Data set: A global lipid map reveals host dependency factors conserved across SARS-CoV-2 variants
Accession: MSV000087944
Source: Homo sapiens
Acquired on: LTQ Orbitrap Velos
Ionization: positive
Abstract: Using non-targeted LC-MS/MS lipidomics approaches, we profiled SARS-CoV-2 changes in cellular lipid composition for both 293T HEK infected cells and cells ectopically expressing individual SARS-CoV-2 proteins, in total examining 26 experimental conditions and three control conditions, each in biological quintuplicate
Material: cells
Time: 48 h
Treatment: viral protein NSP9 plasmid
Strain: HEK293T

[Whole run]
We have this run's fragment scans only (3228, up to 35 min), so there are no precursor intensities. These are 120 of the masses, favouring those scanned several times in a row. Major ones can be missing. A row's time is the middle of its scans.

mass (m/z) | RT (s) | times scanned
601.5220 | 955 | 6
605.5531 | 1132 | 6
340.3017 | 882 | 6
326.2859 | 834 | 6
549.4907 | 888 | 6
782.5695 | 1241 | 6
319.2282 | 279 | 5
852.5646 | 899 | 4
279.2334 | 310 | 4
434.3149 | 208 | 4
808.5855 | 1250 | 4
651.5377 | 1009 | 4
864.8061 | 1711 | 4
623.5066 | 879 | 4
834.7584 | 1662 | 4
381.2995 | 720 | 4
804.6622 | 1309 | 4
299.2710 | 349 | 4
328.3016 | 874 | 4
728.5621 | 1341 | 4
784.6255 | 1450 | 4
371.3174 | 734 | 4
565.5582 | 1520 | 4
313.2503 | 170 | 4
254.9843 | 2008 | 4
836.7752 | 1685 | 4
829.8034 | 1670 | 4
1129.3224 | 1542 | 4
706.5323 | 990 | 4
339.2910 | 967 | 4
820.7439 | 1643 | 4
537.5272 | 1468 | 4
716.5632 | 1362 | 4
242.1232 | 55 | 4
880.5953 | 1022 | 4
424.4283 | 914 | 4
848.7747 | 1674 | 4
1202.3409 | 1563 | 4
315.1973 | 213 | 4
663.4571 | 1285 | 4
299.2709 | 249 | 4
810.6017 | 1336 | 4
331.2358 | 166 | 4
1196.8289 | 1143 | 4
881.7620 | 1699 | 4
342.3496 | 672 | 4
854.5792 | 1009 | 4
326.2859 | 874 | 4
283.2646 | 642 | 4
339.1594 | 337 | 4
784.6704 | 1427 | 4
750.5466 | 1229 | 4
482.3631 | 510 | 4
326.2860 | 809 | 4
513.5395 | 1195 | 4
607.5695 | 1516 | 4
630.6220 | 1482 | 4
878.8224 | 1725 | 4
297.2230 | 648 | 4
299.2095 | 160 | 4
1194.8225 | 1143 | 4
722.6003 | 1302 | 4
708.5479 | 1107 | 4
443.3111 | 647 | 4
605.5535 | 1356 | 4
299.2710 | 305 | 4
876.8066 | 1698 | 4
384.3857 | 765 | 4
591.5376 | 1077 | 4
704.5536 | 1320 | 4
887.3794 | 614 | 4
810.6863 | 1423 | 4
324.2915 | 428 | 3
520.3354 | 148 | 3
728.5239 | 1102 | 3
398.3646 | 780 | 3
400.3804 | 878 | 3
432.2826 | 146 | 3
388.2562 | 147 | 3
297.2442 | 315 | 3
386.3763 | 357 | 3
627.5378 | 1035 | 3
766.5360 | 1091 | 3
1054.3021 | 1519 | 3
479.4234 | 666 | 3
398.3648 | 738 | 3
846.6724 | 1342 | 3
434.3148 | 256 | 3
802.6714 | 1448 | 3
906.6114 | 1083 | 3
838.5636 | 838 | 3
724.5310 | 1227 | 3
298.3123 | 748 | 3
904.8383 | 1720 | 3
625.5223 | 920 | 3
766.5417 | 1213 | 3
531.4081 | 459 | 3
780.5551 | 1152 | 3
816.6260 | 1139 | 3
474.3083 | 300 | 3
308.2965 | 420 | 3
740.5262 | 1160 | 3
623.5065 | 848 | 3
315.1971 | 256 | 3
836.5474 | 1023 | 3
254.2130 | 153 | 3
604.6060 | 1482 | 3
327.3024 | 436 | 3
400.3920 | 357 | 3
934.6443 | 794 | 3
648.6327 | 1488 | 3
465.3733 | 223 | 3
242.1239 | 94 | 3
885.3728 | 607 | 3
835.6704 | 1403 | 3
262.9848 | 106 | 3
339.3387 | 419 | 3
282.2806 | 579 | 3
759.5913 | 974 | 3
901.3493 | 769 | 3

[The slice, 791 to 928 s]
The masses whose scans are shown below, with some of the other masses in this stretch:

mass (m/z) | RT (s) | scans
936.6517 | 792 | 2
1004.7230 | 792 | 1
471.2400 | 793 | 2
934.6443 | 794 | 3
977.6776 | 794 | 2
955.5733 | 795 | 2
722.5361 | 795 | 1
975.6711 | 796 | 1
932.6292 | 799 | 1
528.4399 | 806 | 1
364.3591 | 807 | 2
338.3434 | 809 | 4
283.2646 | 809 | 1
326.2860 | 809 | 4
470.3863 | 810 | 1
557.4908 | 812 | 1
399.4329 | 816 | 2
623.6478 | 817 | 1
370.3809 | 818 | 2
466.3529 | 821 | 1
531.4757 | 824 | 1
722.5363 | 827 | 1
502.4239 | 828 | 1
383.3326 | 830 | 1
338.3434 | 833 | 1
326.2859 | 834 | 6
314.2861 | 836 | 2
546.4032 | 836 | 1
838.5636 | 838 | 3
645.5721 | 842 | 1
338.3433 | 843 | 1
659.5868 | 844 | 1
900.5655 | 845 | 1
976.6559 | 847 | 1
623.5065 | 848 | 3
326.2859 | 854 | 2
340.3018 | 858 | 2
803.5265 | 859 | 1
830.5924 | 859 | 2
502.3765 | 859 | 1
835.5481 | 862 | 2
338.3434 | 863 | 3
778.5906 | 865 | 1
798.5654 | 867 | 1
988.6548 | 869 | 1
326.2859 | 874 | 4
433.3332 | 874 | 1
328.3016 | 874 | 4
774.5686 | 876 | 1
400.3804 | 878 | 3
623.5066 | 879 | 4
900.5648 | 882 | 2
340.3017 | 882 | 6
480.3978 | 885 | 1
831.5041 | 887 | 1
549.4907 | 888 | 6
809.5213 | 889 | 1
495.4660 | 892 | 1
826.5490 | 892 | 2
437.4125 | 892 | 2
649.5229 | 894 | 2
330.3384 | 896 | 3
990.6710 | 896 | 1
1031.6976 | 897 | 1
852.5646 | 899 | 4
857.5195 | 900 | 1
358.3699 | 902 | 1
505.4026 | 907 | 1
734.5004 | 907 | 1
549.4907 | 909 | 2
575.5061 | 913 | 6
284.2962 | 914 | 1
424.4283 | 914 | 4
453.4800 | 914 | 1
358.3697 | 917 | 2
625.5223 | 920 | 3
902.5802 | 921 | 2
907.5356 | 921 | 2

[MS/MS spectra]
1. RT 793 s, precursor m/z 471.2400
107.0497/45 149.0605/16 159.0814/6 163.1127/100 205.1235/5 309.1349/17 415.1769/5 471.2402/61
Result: The ion is C27H35O7+. Confidence 0.97.
Fragment ions:
- 107.0497 C7H7O+
- 149.0605 C9H9O2+
- 159.0814 C11H11O+
- 163.1127 C11H15O+
- 205.1235 C13H17O2+
- 309.1349 C16H21O6+
- 415.1769 C23H27O7+ loss of C4H8
- 471.2402 C27H35O7+ (precursor)

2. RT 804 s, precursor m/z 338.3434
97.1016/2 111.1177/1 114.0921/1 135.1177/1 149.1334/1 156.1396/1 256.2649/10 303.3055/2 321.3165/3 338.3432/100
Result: The ion is C22H44NO+. Confidence 1.00.
Fragment ions:
- 97.1016 C7H13+
- 111.1177 C8H15+
- 114.0921 C6H12NO+
- 135.1177 C10H15+
- 149.1334 C11H17+
- 156.1396 C9H18NO+
- 256.2649 C16H34NO+ loss of C6H10
- 303.3055 C22H39+ loss of H2O + NH3
- 321.3165 C22H41O+ loss of NH3
- 338.3432 C22H44NO+ (precursor)

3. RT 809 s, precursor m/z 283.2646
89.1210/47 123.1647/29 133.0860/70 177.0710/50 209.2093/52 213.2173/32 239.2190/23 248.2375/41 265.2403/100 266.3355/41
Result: Tentative composition C18H35O2+. Much of the strong signal is not assigned to this ion.

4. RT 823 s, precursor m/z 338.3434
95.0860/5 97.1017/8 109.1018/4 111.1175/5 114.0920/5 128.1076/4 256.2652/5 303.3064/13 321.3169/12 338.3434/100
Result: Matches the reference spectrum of FA 22:1 amide: C22H43NO, ion [M+H]+.
Fragment ions:
- 95.0860 C7H11+
- 97.1017 C7H13+
- 109.1018 C8H13+
- 111.1175 C8H15+
- 114.0920 C6H12NO+
- 128.1076 C7H14NO+
- 303.3064 C22H39+ loss of H2O + NH3
- 321.3169 C22H41O+ loss of NH3
- 338.3434 C22H44NO+ (precursor)

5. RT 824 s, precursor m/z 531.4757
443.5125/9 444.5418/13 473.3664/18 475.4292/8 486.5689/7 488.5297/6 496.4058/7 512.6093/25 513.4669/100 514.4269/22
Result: Losses from the precursor: H2O to 513.4669. Candidate ion formulas, none certain: C30H63N2O5+ 0.57. Top candidate: [M+H]+ of C30H62N2O5. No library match.

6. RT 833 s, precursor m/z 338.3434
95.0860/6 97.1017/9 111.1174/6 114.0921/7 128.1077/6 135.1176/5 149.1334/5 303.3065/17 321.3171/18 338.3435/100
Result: C22H43NO, seen as [M+H]+: FA 22:1 amide.
Fragment ions:
- 95.0860 C7H11+
- 97.1017 C7H13+
- 111.1174 C8H15+
- 114.0921 C6H12NO+
- 128.1077 C7H14NO+
- 135.1176 C10H15+
- 149.1334 C11H17+
- 303.3065 C22H39+ loss of H2O + NH3
- 321.3171 C22H41O+ loss of NH3
- 338.3435 C22H44NO+ (precursor)

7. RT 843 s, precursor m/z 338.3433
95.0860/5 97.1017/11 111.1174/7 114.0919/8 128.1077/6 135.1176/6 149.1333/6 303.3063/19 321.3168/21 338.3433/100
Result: FA 22:1 amide, C22H43NO, [M+H]+ (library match). Double-bond position and branching are not determined.
Fragment ions:
- 97.1017 C7H13+
- 111.1174 C8H15+
- 114.0919 C6H12NO+
- 128.1077 C7H14NO+
- 135.1176 C10H15+
- 149.1333 C11H17+
- 303.3063 C22H39+ loss of H2O + NH3
- 321.3168 C22H41O+ loss of NH3
- 338.3433 C22H44NO+ (precursor)

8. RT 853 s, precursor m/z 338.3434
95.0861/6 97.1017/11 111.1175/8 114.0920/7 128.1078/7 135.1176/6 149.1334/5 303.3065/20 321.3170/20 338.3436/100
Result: C22H43NO, seen as [M+H]+: FA 22:1 amide. Double-bond position and branching are not determined.
Fragment ions:
- 97.1017 C7H13+
- 111.1175 C8H15+
- 114.0920 C6H12NO+
- 128.1078 C7H14NO+
- 135.1176 C10H15+
- 149.1334 C11H17+
- 303.3065 C22H39+ loss of H2O + NH3
- 321.3170 C22H41O+ loss of NH3
- 338.3436 C22H44NO+ (precursor)

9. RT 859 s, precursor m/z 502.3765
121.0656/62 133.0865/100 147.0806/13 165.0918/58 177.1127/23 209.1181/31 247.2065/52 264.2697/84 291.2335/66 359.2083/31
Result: The ion is C27H52NO7+. Confidence 1.00.
Fragment ions:
- 121.0656 C8H9O+
- 147.0806 C10H11O+
- 165.0918 C10H13O2+
- 209.1181 C12H17O3+
- 247.2065 C17H27O+
- 264.2697 C18H34N+
- 359.2083 C18H31O7+

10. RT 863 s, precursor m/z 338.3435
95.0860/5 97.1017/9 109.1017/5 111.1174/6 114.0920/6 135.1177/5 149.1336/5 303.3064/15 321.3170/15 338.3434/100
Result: FA 22:1 amide, C22H43NO, [M+H]+ (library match). The chain is known only by its carbons and double bonds.
Fragment ions:
- 95.0860 C7H11+
- 97.1017 C7H13+
- 109.1017 C8H13+
- 111.1174 C8H15+
- 114.0920 C6H12NO+
- 135.1177 C10H15+
- 149.1336 C11H17+
- 303.3064 C22H39+ loss of H2O + NH3
- 321.3170 C22H41O+ loss of NH3
- 338.3434 C22H44NO+ (precursor)

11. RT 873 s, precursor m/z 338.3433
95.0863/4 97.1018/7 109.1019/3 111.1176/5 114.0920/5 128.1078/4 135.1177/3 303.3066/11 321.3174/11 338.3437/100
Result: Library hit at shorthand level: FA 22:1 amide | C22H43NO | [M+H]+.
Fragment ions:
- 95.0863 C7H11+
- 97.1018 C7H13+
- 109.1019 C8H13+
- 111.1176 C8H15+
- 114.0920 C6H12NO+
- 128.1078 C7H14NO+
- 135.1177 C10H15+
- 303.3066 C22H39+ loss of H2O + NH3
- 321.3174 C22H41O+ loss of NH3
- 338.3437 C22H44NO+ (precursor)

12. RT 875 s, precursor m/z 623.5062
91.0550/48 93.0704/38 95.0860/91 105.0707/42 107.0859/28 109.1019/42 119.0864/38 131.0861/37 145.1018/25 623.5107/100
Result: Ion C41H67O4+, likely [M+H-H2O]+ of C41H68O5; structure open. Confidence 0.95.
Fragment ions:
- 91.0550 C7H7+
- 93.0704 C7H9+
- 95.0860 C7H11+
- 105.0707 C8H9+
- 107.0859 C8H11+
- 109.1019 C8H13+
- 119.0864 C9H11+
- 131.0861 C10H11+
- 145.1018 C11H13+
- 623.5107 C41H67O4+ (precursor)

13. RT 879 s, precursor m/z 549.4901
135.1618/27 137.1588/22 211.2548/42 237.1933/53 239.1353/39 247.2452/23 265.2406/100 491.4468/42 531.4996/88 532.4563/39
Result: The ion is C35H65O4+. A better scan would help confirm this. Much of the strong signal is not assigned to this ion.

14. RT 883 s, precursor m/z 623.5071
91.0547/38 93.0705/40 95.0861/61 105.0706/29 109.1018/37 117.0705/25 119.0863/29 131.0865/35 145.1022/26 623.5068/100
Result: Ion C41H67O4+, likely [M+H-H2O]+ of C41H68O5; structure open. Confidence 0.96.
Fragment ions:
- 91.0547 C7H7+
- 93.0705 C7H9+
- 95.0861 C7H11+
- 105.0706 C8H9+
- 109.1018 C8H13+
- 117.0705 C9H9+
- 119.0863 C9H11+
- 131.0865 C10H11+
- 145.1022 C11H13+
- 623.5068 C41H67O4+ (precursor)

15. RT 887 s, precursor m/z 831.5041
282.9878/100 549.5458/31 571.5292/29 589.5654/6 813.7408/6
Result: Tentative composition C41H77NaO13P+. A better scan would help confirm this.

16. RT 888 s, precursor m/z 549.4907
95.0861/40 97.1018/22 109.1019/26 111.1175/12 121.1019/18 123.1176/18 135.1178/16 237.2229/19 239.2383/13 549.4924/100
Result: Ion C35H65O4+, likely [M+H-H2O]+ of C35H66O5; structure open. Confidence 0.92.
Fragment ions:
- 95.0861 C7H11+
- 97.1018 C7H13+
- 109.1019 C8H13+
- 111.1175 C8H15+
- 121.1019 C9H13+
- 123.1176 C9H15+
- 135.1178 C10H15+
- 237.2229 C16H29O+
- 239.2383 C16H31O+
- 549.4924 C35H65O4+ (precursor)

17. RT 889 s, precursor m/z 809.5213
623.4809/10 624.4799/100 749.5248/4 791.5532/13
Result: Likely the lipid PI 32:1 (C41H77O13P, [M+H]+). Another ion of the same compound would help confirm this. Confidence 0.81.
Fragment ions:
- 624.4799 C40H64O5+•

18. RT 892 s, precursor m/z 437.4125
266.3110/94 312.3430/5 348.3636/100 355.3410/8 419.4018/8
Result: Tentative composition C27H53N2O2+. Confidence 0.71.
Fragment ions:
- 348.3636 C24H46N+ loss of C3H7NO2
- 419.4018 C27H51N2O+ loss of H2O

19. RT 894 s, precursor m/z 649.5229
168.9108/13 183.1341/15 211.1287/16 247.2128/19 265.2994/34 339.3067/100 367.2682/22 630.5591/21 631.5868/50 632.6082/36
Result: Tentative composition C43H69O4+. Much of the strong signal is not assigned to this ion.

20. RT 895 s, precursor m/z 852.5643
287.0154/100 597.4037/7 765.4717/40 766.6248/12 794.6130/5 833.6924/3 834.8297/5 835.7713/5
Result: Tentative composition C43H83NO13P+. Another ion of the same compound would help confirm this.

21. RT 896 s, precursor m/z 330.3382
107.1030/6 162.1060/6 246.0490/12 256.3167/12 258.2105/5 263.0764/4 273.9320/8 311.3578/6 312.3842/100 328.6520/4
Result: Tentative composition C20H44NO2+. Much of the strong signal is not assigned to this ion.

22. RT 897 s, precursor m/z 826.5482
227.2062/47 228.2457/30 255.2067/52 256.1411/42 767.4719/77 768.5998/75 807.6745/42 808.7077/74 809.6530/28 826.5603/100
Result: Comes out with scan 17, and the two masses fit one molecule, C41H77O13P, as [M+H]+ there and [M+NH4]+ here. So this ion is probably C41H81NO13P+.

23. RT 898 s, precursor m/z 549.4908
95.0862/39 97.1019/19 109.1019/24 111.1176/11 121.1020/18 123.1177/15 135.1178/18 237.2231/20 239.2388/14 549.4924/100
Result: Ion C35H65O4+, likely [M+H-H2O]+ of C35H66O5; structure open. Confidence 0.92.
Fragment ions:
- 95.0862 C7H11+
- 97.1019 C7H13+
- 109.1019 C8H13+
- 111.1176 C8H15+
- 121.1020 C9H13+
- 123.1177 C9H15+
- 135.1178 C10H15+
- 237.2231 C16H29O+
- 239.2388 C16H31O+
- 549.4924 C35H65O4+ (precursor)

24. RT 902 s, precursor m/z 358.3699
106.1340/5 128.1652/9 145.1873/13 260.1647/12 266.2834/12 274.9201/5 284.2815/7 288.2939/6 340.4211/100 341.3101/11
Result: Tentative composition C22H48NO2+. Much of the strong signal is not assigned to this ion.

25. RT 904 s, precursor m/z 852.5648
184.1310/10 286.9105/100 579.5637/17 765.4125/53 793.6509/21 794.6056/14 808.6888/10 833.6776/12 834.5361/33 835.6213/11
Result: Tentative composition C48H79NNaO10+. Another ion of the same compound would help confirm this. Much of the strong signal is not assigned to this ion.

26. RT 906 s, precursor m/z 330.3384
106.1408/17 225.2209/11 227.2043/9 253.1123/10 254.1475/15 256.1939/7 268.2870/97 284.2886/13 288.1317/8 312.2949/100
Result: Tentative composition C20H44NO2+. Much of the strong signal is not assigned to this ion.

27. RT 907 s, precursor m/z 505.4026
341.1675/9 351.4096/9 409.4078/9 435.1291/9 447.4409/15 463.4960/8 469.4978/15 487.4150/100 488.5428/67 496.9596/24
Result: Tentative composition C30H53N2O4+. A better scan would help confirm this. Much of the strong signal is not assigned to this ion.

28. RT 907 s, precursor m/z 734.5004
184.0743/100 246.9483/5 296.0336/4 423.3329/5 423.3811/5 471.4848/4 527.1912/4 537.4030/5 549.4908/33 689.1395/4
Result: Lipid: PS 32:1 (C38H72NO10P, [M+H]+). Only the total of carbons and double bonds is known.
Fragment ions:
- 296.0336 C12H11NO6P+
- 423.3329 C22H47O7+
- 549.4908 C35H65O4+

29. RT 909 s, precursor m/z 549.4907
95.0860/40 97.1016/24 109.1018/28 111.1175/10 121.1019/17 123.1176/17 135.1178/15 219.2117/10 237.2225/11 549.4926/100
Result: The ion is C35H65O4+. Confidence 0.99.
Fragment ions:
- 95.0860 C7H11+
- 97.1016 C7H13+
- 109.1018 C8H13+
- 111.1175 C8H15+
- 121.1019 C9H13+
- 123.1176 C9H15+
- 135.1178 C10H15+
- 219.2117 C16H27+
- 237.2225 C16H29O+
- 549.4926 C35H65O4+ (precursor)

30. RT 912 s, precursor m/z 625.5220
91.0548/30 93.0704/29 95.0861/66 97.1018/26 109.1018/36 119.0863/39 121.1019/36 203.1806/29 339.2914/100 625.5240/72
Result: Ion C41H69O4+, likely [M+H-H2O]+ of C41H70O5; structure open. Confidence 0.98.
Fragment ions:
- 91.0548 C7H7+
- 93.0704 C7H9+
- 95.0861 C7H11+
- 97.1018 C7H13+
- 109.1018 C8H13+
- 119.0863 C9H11+
- 121.1019 C9H13+
- 203.1806 C15H23+
- 339.2914 C21H39O3+
- 625.5240 C41H69O4+ (precursor)

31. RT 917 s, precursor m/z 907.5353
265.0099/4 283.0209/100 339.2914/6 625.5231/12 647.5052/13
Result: Ion C47H81NaO13P+, likely [M+Na]+ of C47H81O13P; structure open. Confidence 0.98.
Fragment ions:
- 283.0209 C6H13NaO9P+
- 339.2914 C21H39O3+
- 625.5231 C41H69O4+

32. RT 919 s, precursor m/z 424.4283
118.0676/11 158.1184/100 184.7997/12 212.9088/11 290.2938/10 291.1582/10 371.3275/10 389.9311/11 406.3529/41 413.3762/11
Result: Fragments with one fitting formula: 158.1184 C8H16NO2+. Formula: undetermined. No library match.

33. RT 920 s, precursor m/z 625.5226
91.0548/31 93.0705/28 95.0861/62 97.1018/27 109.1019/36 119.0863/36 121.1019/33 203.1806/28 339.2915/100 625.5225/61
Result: Tentative composition C41H69O4+.
Fragment ions:
- 91.0548 C7H7+
- 93.0705 C7H9+
- 95.0861 C7H11+
- 97.1018 C7H13+
- 109.1019 C8H13+
- 119.0863 C9H11+
- 121.1019 C9H13+
- 203.1806 C15H23+
- 339.2915 C21H39O3+
- 625.5225 C41H69O4+ (precursor)

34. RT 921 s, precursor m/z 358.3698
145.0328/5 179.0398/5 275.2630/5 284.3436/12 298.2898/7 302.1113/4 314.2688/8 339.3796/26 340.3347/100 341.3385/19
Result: The ion is C22H48NO2+. Confidence 0.96.
Structure candidates for C22H44O2 [M+NH4]+, most likely first:
- behenic-acid, CCCCCCCCCCCCCCCCCCCCCC(=O)O (0.18)
- Butyl stearate, CCCCCCCCCCCCCCCCCC(=O)OCCCC (0.11)
- Ethyl arachidate, CCCCCCCCCCCCCCCCCCCC(=O)OCC (0.03)
- not listed (0.68)

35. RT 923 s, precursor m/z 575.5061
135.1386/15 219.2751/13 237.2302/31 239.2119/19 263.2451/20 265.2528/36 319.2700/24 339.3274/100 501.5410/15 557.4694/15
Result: Tentative composition C37H67O4+. Much of the strong signal is not assigned to this ion.

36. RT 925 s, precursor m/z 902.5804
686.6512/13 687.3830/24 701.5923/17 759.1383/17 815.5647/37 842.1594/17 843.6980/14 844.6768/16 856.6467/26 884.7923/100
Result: Comes out with scan 31, and the two masses fit one molecule, C47H81O13P, as [M+Na]+ there and [M+NH4]+ here. That would make the ion C47H85NO13P+.

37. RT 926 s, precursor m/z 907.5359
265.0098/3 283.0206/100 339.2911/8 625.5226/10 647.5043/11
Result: Ion C47H81NaO13P+, likely [M+Na]+ of C47H81O13P; structure open. Confidence 0.98.
Fragment ions:
- 283.0206 C6H13NaO9P+
- 339.2911 C21H39O3+

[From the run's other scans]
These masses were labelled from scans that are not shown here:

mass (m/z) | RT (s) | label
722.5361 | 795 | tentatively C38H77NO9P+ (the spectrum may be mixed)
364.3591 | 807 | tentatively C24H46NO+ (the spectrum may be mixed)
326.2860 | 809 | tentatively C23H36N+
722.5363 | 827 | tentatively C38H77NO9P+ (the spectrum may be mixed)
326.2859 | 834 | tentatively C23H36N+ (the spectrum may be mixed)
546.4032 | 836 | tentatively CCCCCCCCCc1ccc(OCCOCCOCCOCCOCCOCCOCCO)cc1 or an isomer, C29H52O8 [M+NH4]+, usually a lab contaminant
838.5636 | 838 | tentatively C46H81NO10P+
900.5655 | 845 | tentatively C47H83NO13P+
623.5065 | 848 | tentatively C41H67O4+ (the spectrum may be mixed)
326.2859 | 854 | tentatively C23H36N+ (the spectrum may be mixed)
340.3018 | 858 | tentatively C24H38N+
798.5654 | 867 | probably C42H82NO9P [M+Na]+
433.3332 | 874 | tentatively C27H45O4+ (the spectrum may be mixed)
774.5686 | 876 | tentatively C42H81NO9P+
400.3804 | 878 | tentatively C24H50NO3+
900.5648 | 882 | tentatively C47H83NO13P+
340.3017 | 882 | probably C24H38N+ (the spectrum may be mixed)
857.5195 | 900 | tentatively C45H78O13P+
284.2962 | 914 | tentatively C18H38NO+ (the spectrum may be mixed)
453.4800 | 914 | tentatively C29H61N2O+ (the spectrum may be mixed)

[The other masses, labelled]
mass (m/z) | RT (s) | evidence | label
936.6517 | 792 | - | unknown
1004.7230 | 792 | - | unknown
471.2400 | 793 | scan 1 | C27H35O7+
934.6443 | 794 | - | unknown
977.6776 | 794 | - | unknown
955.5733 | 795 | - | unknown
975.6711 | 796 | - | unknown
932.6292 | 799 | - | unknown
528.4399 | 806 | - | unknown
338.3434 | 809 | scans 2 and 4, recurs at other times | putatively FA 22:1 amide, C22H43NO [M+H]+, usually a lab contaminant (perhaps background, or a peak's tail)
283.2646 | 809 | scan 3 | tentatively C18H35O2+ (the spectrum may be mixed)
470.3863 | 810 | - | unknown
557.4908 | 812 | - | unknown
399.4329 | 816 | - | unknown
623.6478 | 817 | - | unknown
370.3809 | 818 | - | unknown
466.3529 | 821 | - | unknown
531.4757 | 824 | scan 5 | unknown
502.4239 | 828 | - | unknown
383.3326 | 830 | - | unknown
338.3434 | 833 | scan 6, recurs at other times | putatively FA 22:1 amide, C22H43NO [M+H]+, usually a lab contaminant (perhaps background, or a peak's tail)
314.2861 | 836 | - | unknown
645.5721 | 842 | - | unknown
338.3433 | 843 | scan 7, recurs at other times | putatively FA 22:1 amide, C22H43NO [M+H]+, usually a lab contaminant (perhaps background, or a peak's tail)
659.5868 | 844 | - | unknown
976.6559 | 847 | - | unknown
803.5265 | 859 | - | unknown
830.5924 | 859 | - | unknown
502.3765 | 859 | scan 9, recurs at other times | C27H52NO7+ (perhaps background, or a peak's tail)
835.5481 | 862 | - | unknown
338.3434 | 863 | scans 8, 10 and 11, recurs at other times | putatively FA 22:1 amide, C22H43NO [M+H]+, usually a lab contaminant (perhaps background, or a peak's tail)
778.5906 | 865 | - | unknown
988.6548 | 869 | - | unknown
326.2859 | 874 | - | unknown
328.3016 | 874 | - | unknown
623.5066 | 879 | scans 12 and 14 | probably C41H68O5 [M+H-H2O]+
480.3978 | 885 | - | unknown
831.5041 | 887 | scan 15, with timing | probably [M+Na]+ of the molecule that gives 809.5213 (likely PI 32:1)
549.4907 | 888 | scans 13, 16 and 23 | probably C35H66O5 [M+H-H2O]+
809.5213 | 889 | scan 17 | likely PI 32:1, C41H77O13P [M+H]+
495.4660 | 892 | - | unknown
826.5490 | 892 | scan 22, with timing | probably [M+NH4]+ of the molecule that gives 809.5213 (likely PI 32:1)
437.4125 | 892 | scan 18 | tentatively C27H53N2O2+
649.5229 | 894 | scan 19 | tentatively C43H69O4+ (the spectrum may be mixed)
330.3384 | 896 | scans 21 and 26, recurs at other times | tentatively C20H44NO2+ (the spectrum may be mixed) (perhaps background, or a peak's tail)
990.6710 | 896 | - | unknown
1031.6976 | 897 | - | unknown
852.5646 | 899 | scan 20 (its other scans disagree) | tentatively C43H83NO13P+
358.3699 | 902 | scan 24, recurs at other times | tentatively C22H48NO2+ (the spectrum may be mixed) (perhaps background, or a peak's tail)
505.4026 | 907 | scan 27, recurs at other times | tentatively C30H53N2O4+ (the spectrum may be mixed) (perhaps background, or a peak's tail)
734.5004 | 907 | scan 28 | PS 32:1, C38H72NO10P [M+H]+
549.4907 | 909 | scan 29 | C35H65O4+
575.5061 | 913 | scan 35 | tentatively C37H67O4+ (the spectrum may be mixed)
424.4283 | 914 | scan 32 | unknown
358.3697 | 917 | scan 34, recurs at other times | C22H48NO2+ (perhaps background, or a peak's tail)
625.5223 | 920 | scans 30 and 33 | probably C41H70O5 [M+H-H2O]+
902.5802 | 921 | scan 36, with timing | probably [M+NH4]+ of the molecule that gives 907.5356 (C47H81O13P)
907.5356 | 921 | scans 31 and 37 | probably C47H81O13P [M+Na]+

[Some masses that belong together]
- At 889 s, 3 masses probably come from one molecule, likely PI 32:1 (C41H77O13P): 809.5213 [M+H]+, 831.5041 [M+Na]+ and 826.5490 [M+NH4]+.
- At 921 s, 2 masses probably come from one molecule, C47H81O13P: 907.5356 [M+Na]+ and 902.5802 [M+NH4]+.